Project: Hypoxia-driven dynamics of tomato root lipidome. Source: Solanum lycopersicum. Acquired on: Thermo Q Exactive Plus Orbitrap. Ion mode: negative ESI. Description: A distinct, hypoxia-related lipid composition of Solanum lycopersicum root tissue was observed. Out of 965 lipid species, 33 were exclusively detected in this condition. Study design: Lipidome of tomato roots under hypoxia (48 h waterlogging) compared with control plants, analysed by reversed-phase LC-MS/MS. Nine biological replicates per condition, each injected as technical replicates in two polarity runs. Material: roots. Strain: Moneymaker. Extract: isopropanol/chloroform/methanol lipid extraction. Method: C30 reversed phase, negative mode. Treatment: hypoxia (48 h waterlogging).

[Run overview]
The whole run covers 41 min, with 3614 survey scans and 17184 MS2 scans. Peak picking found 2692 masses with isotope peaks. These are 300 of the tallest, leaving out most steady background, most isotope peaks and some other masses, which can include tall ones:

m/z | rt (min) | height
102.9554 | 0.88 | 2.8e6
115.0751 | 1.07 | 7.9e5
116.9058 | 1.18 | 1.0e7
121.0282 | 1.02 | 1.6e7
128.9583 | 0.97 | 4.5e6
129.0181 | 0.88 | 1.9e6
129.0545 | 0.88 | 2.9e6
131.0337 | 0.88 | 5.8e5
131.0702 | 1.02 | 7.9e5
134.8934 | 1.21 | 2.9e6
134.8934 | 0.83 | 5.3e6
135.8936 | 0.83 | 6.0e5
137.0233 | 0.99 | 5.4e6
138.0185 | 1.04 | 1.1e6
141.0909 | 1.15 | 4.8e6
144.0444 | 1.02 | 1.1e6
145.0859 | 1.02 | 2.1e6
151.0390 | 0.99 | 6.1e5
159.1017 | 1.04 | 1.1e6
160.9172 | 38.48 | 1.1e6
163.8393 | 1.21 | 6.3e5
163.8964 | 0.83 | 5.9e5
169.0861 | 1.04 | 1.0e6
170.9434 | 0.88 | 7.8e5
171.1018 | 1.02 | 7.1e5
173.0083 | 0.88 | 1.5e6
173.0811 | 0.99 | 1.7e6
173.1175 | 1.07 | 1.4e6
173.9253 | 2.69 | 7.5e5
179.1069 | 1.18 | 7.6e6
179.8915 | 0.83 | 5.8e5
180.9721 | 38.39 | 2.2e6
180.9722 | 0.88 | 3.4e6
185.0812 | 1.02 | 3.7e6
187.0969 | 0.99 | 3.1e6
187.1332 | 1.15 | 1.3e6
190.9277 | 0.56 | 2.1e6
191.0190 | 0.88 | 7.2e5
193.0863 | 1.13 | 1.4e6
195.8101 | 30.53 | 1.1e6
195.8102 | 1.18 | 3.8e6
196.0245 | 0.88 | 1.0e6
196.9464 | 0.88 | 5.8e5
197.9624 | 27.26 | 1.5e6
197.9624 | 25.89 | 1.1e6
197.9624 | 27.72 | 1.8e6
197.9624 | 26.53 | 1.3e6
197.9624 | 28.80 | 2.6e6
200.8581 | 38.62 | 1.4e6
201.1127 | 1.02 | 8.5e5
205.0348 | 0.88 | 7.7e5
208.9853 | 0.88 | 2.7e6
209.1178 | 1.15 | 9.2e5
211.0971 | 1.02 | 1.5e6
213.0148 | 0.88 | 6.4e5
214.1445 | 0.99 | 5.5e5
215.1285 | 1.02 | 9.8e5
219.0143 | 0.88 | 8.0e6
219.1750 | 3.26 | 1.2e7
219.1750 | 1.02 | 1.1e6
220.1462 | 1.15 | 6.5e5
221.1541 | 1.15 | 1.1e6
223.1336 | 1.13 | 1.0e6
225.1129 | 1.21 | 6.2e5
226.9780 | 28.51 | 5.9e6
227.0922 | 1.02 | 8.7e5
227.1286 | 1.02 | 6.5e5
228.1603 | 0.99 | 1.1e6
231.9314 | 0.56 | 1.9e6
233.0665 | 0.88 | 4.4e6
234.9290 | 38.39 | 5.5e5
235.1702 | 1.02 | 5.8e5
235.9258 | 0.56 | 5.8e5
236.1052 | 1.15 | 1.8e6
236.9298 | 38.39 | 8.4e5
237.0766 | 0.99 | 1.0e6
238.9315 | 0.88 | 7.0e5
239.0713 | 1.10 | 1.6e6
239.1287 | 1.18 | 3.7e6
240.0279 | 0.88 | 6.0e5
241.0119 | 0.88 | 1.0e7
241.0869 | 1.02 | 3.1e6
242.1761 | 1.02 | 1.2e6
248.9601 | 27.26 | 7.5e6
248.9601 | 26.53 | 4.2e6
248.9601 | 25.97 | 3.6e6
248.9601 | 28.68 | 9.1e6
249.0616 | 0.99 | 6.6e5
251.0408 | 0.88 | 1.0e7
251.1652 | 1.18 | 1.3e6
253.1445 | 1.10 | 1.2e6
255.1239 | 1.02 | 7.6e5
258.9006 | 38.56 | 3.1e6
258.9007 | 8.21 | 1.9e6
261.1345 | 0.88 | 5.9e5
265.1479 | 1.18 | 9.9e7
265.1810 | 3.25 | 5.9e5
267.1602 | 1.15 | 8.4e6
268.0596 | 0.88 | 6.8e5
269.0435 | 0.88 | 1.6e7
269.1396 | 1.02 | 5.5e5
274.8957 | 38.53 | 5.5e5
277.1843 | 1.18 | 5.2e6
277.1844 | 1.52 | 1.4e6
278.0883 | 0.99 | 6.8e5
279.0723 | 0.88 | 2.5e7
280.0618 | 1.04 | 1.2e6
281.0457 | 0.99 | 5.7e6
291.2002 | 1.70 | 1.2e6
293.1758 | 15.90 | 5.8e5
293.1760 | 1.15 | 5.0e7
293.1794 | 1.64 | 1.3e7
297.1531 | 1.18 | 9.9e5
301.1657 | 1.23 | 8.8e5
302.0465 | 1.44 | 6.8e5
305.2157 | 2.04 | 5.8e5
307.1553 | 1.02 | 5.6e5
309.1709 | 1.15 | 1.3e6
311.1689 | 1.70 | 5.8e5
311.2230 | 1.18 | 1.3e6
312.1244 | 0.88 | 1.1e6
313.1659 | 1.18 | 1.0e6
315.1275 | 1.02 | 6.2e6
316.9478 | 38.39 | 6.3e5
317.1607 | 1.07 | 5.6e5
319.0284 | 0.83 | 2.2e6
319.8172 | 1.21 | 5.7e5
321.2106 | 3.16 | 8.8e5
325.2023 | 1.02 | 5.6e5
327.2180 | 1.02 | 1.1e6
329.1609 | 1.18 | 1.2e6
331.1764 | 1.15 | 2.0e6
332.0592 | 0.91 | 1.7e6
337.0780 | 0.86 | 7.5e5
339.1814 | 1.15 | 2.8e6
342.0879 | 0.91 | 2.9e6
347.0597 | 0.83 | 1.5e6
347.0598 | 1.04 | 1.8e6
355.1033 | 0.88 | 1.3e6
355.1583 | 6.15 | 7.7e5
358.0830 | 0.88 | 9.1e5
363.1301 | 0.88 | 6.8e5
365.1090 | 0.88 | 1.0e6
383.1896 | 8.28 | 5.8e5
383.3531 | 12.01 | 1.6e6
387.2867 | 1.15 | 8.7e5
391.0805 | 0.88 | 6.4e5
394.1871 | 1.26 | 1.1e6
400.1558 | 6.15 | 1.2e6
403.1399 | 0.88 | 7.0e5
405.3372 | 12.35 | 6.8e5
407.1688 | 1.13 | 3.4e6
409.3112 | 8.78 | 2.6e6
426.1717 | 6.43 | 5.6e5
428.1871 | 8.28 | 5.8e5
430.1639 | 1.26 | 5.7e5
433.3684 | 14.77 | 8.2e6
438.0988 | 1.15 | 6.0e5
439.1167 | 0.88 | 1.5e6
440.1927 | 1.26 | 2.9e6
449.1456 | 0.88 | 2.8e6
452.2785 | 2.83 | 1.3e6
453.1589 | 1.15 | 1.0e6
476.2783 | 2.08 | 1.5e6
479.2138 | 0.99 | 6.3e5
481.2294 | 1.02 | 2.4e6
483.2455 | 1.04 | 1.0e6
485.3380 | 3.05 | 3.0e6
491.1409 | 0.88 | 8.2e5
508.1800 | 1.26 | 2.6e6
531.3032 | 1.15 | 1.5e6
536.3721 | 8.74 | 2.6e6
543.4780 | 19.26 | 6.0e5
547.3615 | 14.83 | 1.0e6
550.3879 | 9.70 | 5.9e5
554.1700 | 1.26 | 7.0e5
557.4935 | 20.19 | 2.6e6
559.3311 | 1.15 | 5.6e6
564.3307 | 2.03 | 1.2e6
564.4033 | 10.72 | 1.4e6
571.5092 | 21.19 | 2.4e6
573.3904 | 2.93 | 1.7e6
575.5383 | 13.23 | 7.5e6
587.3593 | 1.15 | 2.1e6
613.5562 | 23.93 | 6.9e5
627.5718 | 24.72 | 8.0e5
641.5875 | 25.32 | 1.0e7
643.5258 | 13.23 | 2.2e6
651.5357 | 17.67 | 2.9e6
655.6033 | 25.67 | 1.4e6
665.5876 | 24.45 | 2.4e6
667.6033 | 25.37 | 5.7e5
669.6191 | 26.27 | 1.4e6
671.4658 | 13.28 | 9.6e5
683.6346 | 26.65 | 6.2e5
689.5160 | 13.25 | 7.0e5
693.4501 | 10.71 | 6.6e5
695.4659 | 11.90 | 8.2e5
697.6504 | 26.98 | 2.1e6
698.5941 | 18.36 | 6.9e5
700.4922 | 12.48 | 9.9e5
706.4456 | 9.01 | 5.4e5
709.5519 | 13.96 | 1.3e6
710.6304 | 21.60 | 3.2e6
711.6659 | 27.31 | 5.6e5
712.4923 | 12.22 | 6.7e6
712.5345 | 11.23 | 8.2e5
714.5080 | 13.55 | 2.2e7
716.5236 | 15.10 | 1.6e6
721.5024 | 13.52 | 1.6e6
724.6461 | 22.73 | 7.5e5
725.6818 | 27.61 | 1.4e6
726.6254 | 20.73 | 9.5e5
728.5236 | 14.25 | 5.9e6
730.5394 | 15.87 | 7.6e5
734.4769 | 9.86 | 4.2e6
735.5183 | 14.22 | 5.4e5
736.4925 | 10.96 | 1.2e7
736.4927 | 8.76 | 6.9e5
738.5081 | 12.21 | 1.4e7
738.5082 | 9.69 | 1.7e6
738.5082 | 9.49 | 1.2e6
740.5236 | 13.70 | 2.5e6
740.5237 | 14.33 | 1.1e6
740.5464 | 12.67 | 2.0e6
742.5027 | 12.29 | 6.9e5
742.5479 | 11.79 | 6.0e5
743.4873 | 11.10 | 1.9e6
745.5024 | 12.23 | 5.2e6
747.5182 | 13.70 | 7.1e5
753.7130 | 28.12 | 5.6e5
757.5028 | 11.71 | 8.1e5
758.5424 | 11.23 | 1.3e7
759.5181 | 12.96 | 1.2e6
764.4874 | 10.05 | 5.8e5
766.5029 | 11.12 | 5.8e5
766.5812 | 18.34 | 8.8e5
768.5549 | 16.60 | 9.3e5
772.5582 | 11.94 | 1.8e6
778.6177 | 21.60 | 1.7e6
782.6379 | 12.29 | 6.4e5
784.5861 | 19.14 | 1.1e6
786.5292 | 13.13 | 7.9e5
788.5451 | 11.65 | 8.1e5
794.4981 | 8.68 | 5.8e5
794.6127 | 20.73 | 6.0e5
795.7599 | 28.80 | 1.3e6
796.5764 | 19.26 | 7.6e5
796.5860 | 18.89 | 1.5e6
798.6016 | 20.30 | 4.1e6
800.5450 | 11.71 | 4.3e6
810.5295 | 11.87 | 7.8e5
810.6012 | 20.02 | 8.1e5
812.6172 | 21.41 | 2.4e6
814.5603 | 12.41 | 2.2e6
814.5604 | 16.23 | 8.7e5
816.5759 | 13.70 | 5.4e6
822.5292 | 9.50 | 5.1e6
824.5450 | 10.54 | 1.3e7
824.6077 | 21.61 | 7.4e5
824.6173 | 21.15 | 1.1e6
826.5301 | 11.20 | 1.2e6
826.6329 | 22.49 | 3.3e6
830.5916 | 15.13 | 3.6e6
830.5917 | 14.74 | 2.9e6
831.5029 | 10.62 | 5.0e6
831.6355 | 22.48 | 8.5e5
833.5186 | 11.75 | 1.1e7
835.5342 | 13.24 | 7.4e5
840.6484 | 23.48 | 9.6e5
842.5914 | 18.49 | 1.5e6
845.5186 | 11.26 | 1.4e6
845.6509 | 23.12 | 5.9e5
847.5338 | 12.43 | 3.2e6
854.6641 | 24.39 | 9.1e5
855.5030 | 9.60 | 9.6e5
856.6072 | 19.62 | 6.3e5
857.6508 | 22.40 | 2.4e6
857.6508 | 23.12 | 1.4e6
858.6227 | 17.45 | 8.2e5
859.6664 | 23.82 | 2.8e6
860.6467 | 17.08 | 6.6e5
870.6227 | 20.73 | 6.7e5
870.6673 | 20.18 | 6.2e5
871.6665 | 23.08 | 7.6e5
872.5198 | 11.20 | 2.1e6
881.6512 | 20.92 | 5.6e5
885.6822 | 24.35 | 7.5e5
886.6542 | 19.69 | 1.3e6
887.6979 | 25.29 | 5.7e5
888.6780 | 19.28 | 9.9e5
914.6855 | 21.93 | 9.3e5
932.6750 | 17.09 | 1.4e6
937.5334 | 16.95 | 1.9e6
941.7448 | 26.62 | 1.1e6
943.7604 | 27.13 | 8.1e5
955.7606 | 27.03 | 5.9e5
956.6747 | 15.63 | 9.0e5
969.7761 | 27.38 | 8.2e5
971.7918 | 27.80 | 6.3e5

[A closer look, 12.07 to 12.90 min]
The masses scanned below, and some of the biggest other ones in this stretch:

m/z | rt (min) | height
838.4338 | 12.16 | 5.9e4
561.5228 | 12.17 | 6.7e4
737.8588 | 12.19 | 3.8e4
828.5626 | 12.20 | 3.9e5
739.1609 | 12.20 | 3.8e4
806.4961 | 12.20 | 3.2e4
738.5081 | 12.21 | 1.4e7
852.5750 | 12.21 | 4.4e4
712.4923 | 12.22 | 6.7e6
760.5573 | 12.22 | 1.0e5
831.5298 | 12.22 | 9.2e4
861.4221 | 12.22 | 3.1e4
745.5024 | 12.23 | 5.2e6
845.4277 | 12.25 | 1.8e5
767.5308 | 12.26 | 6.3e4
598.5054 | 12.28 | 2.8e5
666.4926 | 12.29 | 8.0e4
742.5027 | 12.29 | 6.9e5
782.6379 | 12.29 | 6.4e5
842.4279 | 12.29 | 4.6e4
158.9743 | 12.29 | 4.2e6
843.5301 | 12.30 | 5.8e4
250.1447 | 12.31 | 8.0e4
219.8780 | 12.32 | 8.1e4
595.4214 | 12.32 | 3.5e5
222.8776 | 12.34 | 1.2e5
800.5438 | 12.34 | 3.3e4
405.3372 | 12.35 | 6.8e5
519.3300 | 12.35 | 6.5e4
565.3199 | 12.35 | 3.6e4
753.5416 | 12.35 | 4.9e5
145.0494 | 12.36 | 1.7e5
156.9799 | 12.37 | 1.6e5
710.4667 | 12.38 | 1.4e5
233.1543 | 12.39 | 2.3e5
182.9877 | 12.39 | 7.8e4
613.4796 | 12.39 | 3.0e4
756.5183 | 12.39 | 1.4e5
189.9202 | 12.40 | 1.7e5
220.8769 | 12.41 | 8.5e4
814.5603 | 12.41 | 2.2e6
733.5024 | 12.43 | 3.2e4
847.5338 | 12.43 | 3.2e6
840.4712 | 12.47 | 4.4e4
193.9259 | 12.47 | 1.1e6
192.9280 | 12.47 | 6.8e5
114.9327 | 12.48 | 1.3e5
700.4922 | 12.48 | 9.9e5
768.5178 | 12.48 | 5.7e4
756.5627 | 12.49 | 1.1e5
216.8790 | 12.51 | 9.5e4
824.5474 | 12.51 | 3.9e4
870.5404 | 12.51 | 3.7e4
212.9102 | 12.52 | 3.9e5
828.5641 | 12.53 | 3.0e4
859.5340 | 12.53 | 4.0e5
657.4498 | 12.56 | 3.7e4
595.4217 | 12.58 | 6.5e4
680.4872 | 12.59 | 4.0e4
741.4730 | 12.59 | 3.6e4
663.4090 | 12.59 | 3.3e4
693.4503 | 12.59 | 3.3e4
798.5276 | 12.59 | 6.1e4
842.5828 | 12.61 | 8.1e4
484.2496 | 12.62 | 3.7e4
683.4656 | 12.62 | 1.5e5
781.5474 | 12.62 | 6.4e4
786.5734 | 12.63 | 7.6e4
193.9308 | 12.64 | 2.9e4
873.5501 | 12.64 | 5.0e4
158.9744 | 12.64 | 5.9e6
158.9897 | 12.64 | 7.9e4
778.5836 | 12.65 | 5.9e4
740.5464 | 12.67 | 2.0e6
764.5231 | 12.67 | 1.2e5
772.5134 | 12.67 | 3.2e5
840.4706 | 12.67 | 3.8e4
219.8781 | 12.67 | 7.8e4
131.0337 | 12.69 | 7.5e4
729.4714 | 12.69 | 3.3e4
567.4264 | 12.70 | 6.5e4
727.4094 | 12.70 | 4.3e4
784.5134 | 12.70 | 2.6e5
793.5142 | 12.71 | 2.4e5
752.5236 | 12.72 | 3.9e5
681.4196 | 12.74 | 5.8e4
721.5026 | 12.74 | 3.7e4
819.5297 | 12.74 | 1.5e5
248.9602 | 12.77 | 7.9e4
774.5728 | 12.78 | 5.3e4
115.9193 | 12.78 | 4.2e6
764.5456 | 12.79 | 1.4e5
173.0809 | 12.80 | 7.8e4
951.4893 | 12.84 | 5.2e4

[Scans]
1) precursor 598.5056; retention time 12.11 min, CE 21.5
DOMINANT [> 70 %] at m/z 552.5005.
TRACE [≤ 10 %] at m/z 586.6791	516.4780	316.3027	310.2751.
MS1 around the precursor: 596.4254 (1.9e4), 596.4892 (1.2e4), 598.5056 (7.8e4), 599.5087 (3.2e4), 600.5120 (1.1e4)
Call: Composition C35H68NO6-; not identified further. (p = 1.00) Likely class: Sphingolipids.

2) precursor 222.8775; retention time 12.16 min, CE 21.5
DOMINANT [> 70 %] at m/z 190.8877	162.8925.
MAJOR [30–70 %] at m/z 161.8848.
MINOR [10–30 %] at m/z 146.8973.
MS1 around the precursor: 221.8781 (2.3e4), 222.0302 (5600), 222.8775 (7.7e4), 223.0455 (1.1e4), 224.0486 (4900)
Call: Reads as inorganic or metal-containing ion. (p = 0.80)

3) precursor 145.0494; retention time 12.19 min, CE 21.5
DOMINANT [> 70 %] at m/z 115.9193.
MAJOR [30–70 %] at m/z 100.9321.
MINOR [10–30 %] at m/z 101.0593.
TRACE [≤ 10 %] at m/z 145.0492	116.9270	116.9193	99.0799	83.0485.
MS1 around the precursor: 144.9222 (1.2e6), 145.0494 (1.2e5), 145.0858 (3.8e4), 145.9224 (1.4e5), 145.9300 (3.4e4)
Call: Reads as inorganic or metal-containing ion. (p = 0.80) The spectrum may be mixed.

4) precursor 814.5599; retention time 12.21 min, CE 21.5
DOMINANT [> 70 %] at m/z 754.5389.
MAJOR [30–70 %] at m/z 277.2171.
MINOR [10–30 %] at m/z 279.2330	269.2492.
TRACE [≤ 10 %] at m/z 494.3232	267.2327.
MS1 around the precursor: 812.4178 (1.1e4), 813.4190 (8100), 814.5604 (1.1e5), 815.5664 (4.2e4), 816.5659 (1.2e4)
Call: PC 35:3, C43H80NO8P, [M+HCOO]-; phosphatidylcholine by its class-specific fragments. Only the total of carbons and double bonds is known.

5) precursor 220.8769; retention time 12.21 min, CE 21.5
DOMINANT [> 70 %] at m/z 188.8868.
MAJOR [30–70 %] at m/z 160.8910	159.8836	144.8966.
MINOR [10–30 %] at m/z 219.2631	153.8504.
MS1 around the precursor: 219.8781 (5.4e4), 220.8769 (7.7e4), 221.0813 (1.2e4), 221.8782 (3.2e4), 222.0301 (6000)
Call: Reads as inorganic or metal-containing ion. (p = 0.80)

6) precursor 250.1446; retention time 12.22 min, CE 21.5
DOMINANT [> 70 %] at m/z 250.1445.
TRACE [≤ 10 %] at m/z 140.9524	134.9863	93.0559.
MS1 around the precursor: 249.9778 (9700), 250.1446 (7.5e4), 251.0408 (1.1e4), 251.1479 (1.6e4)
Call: Reads as inorganic or metal-containing ion. A better scan would help confirm this. (p = 0.78)

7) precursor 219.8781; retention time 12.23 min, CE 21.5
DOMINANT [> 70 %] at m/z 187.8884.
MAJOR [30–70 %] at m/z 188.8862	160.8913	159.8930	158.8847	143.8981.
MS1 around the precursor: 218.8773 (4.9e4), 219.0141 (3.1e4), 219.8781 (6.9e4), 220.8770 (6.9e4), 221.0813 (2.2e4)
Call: Reads as inorganic or metal-containing ion. (p = 0.80)

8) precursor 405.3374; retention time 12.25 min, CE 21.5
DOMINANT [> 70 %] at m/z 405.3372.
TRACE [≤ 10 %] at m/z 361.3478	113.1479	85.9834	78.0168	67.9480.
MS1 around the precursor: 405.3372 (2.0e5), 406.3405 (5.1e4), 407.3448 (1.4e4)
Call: Composition C26H45O3-; not identified further. (p = 0.98)

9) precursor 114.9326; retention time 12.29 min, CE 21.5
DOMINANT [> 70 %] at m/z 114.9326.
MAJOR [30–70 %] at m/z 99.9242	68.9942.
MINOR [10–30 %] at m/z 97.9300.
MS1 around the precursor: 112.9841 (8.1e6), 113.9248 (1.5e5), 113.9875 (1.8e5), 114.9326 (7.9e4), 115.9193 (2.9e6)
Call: Reads as inorganic or metal-containing ion. A better scan would help confirm this. (p = 0.78)

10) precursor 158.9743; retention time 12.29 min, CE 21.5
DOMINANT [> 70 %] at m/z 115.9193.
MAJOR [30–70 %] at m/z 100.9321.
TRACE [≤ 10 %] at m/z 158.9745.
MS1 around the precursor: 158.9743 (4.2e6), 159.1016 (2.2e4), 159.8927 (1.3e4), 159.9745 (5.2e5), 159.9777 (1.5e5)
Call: Reads as inorganic or metal-containing ion. (p = 0.80)

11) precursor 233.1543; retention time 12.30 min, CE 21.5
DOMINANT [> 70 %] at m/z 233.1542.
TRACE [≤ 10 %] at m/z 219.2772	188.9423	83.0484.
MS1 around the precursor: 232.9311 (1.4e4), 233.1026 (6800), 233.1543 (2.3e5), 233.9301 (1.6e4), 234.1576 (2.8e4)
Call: Best ion formula, uncertain: C15H21O2-. A better scan would help confirm this.

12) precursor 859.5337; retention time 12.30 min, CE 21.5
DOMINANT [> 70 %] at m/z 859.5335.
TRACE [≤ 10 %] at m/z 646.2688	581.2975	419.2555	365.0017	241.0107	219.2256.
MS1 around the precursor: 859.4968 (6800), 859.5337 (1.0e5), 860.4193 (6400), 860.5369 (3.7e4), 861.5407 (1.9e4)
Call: Best ion formula, uncertain: C45H80O13P-.

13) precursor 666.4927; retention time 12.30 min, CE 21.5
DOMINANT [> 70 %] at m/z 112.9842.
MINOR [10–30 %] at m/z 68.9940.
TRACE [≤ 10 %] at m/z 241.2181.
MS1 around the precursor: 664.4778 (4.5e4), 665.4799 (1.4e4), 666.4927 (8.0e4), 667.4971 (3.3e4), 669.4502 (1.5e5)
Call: Best ion formula, uncertain: C36H69NNaO8-. This ion alone may not settle the call.

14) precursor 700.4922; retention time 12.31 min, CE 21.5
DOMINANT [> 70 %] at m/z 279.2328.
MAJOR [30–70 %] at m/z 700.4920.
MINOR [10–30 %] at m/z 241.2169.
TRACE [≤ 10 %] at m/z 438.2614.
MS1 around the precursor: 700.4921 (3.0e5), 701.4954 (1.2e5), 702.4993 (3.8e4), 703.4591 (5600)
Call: Lipid: PE 15:0_18:2 (C38H72NO8P, [M-H]-). Chain lengths come from the fragments; sn-positions and double-bond positions are open.

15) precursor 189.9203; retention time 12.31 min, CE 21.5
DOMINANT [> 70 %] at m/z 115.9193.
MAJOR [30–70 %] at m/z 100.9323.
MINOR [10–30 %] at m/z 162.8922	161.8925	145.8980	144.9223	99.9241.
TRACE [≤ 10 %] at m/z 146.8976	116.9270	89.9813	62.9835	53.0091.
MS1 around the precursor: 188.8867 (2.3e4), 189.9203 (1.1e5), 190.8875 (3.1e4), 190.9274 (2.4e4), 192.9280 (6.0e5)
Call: Reads as inorganic or metal-containing ion. (p = 0.80)

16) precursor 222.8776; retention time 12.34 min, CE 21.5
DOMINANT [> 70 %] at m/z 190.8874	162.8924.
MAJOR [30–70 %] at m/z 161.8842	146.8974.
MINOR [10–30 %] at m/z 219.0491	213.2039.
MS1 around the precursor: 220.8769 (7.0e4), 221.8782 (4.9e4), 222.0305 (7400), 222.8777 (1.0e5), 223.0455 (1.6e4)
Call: Reads as inorganic or metal-containing ion. (p = 0.80)

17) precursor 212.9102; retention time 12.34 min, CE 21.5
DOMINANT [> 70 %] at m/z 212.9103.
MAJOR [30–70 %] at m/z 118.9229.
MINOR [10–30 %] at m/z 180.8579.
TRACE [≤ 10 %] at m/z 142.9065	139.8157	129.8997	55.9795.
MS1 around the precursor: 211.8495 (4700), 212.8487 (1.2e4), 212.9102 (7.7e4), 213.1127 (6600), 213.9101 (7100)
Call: Reads as inorganic or metal-containing ion. (p = 0.65)

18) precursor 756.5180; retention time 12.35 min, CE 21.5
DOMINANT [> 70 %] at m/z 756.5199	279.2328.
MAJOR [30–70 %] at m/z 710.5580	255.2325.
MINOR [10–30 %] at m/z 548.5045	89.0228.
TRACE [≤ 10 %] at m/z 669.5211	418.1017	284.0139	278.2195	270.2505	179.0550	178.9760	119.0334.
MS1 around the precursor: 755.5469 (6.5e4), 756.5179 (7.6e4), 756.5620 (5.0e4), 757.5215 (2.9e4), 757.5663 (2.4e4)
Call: Likely the lipid PE 36:3;O (C41H76NO9P, [M-H]-). (p = 0.73)

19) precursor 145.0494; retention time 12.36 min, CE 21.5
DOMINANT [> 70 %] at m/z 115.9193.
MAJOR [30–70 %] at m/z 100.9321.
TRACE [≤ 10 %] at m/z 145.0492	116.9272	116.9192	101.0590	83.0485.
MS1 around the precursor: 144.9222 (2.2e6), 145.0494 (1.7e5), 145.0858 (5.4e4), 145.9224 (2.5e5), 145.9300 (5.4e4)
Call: Reads as inorganic or metal-containing ion. (p = 0.80) The spectrum may be mixed.

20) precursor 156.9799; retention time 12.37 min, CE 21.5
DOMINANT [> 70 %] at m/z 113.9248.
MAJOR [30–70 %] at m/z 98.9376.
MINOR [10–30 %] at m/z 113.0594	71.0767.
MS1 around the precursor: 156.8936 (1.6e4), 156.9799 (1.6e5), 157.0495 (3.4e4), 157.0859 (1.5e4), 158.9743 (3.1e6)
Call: Reads as inorganic or metal-containing ion. (p = 0.80)

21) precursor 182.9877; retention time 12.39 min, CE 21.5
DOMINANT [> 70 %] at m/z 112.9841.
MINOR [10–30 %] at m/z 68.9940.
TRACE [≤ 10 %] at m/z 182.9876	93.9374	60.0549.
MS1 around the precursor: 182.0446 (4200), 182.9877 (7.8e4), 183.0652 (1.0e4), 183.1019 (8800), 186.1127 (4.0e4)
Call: Reads as inorganic or metal-containing ion. (p = 0.65)

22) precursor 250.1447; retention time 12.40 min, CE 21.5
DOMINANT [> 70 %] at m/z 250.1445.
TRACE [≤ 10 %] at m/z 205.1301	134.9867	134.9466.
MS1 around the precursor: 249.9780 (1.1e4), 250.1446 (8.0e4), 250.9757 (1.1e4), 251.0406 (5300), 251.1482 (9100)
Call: Reads as inorganic or metal-containing ion. A better scan would help confirm this. (p = 0.78)

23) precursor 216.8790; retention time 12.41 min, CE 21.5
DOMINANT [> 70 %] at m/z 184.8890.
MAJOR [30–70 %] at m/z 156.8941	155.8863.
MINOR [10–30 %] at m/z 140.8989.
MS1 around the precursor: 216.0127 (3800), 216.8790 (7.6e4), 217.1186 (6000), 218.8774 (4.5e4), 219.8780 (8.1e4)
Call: Reads as inorganic or metal-containing ion. (p = 0.80)

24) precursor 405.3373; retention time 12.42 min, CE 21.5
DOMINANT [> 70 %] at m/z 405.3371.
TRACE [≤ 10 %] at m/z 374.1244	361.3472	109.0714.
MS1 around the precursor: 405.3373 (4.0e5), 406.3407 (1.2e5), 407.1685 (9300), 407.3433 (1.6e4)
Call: Neutral losses: CO2 to 361.3472. C26H45O3-; most likely C26H46O3 as [M-H]-. No structure assigned. (p = 0.88)

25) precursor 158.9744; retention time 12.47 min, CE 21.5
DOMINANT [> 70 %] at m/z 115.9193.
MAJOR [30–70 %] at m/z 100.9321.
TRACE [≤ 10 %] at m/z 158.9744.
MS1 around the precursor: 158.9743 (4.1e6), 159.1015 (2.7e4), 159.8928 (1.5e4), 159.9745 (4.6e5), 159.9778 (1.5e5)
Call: Reads as inorganic or metal-containing ion. (p = 0.80)

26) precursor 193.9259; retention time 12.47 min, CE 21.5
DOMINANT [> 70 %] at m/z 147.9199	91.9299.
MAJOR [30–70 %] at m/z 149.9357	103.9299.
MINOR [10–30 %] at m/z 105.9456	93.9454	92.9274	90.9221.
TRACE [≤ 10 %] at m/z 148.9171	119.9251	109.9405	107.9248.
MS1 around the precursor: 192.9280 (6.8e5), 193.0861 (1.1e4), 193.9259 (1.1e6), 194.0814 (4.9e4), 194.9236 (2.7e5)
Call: Reads as inorganic or metal-containing ion. (p = 0.80)

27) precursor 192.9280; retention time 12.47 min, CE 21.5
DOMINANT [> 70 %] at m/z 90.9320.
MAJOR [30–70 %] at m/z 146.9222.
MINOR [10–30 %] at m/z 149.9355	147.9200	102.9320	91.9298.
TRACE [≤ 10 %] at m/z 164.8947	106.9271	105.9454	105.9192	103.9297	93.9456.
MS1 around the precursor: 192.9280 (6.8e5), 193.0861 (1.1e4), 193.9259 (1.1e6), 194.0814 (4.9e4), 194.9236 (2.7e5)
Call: Reads as inorganic or metal-containing ion. (p = 0.80)

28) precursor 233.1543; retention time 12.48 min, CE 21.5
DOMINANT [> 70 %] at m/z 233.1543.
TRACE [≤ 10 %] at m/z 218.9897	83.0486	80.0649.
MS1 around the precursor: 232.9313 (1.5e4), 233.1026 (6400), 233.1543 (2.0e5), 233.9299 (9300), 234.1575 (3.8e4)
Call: Best ion formula, uncertain: C15H21O2-. A better scan would help confirm this.

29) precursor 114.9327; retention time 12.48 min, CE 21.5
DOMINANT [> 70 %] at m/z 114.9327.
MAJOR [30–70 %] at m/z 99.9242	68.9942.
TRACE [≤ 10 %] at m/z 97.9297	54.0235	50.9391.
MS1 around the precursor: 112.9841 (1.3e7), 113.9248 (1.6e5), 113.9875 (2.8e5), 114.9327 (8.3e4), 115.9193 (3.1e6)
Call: Reads as inorganic or metal-containing ion. A better scan would help confirm this. (p = 0.78)

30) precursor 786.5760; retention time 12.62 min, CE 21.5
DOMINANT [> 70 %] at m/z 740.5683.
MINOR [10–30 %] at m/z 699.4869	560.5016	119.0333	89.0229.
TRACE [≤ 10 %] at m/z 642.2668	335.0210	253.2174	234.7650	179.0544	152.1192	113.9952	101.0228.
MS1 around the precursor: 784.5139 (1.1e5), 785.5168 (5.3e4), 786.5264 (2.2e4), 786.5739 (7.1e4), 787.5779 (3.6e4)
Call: Neutral losses: CH2O2 to 740.5683. Composition C43H80NO11-; not identified further. (p = 0.93) Likely class: Sphingolipids. A better scan would help confirm this.

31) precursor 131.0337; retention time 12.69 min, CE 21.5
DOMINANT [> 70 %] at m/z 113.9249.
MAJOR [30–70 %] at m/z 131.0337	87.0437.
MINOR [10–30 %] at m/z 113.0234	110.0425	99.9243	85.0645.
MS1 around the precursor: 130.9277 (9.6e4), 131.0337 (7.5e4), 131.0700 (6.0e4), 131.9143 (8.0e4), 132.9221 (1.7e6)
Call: Neutral losses: CO2 to 87.0437. The spectrum may be mixed.

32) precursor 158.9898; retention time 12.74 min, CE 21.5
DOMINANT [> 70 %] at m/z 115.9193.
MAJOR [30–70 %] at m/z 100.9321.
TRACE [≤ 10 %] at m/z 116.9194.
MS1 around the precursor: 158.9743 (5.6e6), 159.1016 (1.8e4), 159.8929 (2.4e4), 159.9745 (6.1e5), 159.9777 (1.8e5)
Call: Reads as inorganic or metal-containing ion. (p = 0.80) The spectrum may be mixed.

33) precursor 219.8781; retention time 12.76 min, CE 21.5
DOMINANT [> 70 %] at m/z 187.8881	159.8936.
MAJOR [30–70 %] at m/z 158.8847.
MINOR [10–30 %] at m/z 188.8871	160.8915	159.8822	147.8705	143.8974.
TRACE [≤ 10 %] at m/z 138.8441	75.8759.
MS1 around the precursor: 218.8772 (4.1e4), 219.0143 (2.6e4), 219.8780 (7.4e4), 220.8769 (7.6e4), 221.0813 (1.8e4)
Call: Reads as inorganic or metal-containing ion. (p = 0.80)

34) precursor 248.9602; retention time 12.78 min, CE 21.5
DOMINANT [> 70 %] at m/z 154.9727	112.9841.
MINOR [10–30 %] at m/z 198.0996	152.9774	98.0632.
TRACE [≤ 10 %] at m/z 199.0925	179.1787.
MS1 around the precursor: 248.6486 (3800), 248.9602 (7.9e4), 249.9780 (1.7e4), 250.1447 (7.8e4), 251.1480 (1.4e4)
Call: Reads as inorganic or metal-containing ion. (p = 0.80)

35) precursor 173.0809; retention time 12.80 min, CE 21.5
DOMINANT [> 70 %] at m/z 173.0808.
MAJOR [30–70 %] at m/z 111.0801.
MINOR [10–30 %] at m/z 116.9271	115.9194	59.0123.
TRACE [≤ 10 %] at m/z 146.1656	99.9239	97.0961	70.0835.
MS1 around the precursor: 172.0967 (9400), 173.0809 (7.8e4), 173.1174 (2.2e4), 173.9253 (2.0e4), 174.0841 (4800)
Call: Reads as inorganic or metal-containing ion. A better scan would help confirm this. (p = 0.78)

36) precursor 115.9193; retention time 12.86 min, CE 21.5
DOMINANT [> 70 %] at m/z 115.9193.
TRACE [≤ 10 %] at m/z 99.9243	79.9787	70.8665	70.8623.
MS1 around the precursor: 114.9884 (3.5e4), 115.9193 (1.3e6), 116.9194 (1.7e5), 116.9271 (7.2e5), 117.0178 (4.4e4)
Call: Reads as inorganic or metal-containing ion. A better scan would help confirm this. (p = 0.78)

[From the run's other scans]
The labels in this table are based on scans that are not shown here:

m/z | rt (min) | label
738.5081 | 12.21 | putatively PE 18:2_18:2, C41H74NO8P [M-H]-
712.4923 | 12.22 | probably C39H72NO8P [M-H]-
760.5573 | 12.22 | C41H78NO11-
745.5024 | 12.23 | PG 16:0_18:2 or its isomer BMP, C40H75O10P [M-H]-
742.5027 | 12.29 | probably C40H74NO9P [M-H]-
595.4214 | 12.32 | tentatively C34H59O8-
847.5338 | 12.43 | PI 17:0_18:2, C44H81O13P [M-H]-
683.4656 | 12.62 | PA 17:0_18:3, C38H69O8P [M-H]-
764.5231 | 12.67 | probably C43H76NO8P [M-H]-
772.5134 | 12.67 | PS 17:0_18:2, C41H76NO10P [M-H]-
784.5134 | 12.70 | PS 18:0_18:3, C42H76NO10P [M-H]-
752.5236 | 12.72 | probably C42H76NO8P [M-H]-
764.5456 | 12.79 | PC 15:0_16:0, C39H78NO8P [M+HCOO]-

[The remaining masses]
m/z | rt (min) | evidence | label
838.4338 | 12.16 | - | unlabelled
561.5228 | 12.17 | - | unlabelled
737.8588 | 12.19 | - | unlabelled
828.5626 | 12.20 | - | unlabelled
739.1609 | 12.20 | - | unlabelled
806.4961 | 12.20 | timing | probably [M-H+HCOONa]- of the molecule that gives 738.5081 (putatively PE 18:2_18:2)
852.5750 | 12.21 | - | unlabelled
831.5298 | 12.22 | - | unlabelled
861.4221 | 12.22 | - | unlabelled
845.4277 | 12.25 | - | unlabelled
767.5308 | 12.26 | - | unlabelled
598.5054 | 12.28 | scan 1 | C35H68NO6-
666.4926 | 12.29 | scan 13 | tentatively C36H69NNaO8-
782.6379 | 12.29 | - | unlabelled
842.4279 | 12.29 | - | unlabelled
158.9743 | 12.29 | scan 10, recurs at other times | probably an inorganic or metal-containing ion (perhaps background, or a peak's tail)
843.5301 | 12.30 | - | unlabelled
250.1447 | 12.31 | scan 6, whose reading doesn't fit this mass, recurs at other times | unlabelled (perhaps background, or a peak's tail)
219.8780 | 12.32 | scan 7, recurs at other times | probably an inorganic or metal-containing ion (perhaps background, or a peak's tail)
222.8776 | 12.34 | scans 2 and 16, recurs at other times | probably an inorganic or metal-containing ion (perhaps background, or a peak's tail)
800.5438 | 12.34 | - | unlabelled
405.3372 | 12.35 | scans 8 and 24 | probably C26H46O3 [M-H]-
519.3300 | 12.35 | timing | probably [M+CF3COO]- of the molecule that gives 405.3372 (C26H46O3)
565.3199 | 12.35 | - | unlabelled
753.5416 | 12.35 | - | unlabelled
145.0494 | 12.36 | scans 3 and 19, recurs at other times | probably an inorganic or metal-containing ion (perhaps background, or a peak's tail)
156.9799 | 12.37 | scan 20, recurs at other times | probably an inorganic or metal-containing ion (perhaps background, or a peak's tail)
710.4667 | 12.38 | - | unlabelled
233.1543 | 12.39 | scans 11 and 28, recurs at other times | tentatively C15H21O2- (perhaps background, or a peak's tail)
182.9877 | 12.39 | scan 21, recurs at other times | probably an inorganic or metal-containing ion (perhaps background, or a peak's tail)
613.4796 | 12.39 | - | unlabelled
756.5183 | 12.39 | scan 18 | likely PE 36:3;O, C41H76NO9P [M-H]-
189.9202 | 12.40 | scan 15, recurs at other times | probably an inorganic or metal-containing ion (perhaps background, or a peak's tail)
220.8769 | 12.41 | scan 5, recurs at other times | probably an inorganic or metal-containing ion (perhaps background, or a peak's tail)
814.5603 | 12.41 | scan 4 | PC 35:3, C43H80NO8P [M+HCOO]-
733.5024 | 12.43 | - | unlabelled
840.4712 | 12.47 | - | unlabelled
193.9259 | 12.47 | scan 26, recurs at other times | probably an inorganic or metal-containing ion (perhaps background, or a peak's tail)
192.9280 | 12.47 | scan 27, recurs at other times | probably an inorganic or metal-containing ion (perhaps background, or a peak's tail)
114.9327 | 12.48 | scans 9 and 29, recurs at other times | probably an inorganic or metal-containing ion (perhaps background, or a peak's tail)
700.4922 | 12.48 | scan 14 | PE 15:0_18:2, C38H72NO8P [M-H]-
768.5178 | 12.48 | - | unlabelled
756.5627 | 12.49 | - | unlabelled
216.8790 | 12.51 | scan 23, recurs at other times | probably an inorganic or metal-containing ion (perhaps background, or a peak's tail)
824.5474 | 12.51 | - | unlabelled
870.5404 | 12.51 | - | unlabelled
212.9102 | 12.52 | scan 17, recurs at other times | probably an inorganic or metal-containing ion (perhaps background, or a peak's tail)
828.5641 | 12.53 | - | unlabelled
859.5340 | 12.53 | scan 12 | tentatively C45H80O13P-
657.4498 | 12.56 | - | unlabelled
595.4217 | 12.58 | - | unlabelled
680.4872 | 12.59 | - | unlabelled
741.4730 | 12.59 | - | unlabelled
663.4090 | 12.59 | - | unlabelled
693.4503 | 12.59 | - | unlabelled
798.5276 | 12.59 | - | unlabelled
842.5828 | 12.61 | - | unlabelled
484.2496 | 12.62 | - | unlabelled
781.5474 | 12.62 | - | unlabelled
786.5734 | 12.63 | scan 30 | probably C43H80NO11-
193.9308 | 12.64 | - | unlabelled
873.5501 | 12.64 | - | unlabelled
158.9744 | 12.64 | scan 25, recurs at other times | probably an inorganic or metal-containing ion (perhaps background, or a peak's tail)
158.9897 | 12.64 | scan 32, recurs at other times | probably an inorganic or metal-containing ion (perhaps background, or a peak's tail)
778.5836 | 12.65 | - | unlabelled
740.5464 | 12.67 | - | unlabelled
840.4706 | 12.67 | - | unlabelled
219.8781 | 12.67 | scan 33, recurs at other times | probably an inorganic or metal-containing ion (perhaps background, or a peak's tail)
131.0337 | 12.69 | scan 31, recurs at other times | unlabelled (perhaps background, or a peak's tail)
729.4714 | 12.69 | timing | probably [M+HCOO]- of the molecule that gives 683.4656 (PA 17:0_18:3)
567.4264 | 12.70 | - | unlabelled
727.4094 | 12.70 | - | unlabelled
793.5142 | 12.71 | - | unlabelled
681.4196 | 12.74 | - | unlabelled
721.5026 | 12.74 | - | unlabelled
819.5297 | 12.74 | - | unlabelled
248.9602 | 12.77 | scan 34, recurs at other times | probably an inorganic or metal-containing ion (perhaps background, or a peak's tail)
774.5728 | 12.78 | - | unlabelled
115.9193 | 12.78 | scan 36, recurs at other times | probably an inorganic or metal-containing ion (perhaps background, or a peak's tail)
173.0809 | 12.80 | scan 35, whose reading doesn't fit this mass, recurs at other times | unlabelled (perhaps background, or a peak's tail)
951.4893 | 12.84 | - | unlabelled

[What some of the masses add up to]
- At 12.21 min, 2 masses probably come from one molecule, putatively PE 18:2_18:2 (C41H74NO8P): 738.5081 [M-H]- and 806.4961 [M-H+HCOONa]-.
- At 12.35 min, 2 masses probably come from one molecule, C26H46O3: 405.3372 [M-H]- and 519.3300 [M+CF3COO]-.
- At 12.62 min, 2 masses probably come from one molecule, PA 17:0_18:3 (C38H69O8P): 683.4656 [M-H]- and 729.4714 [M+HCOO]-.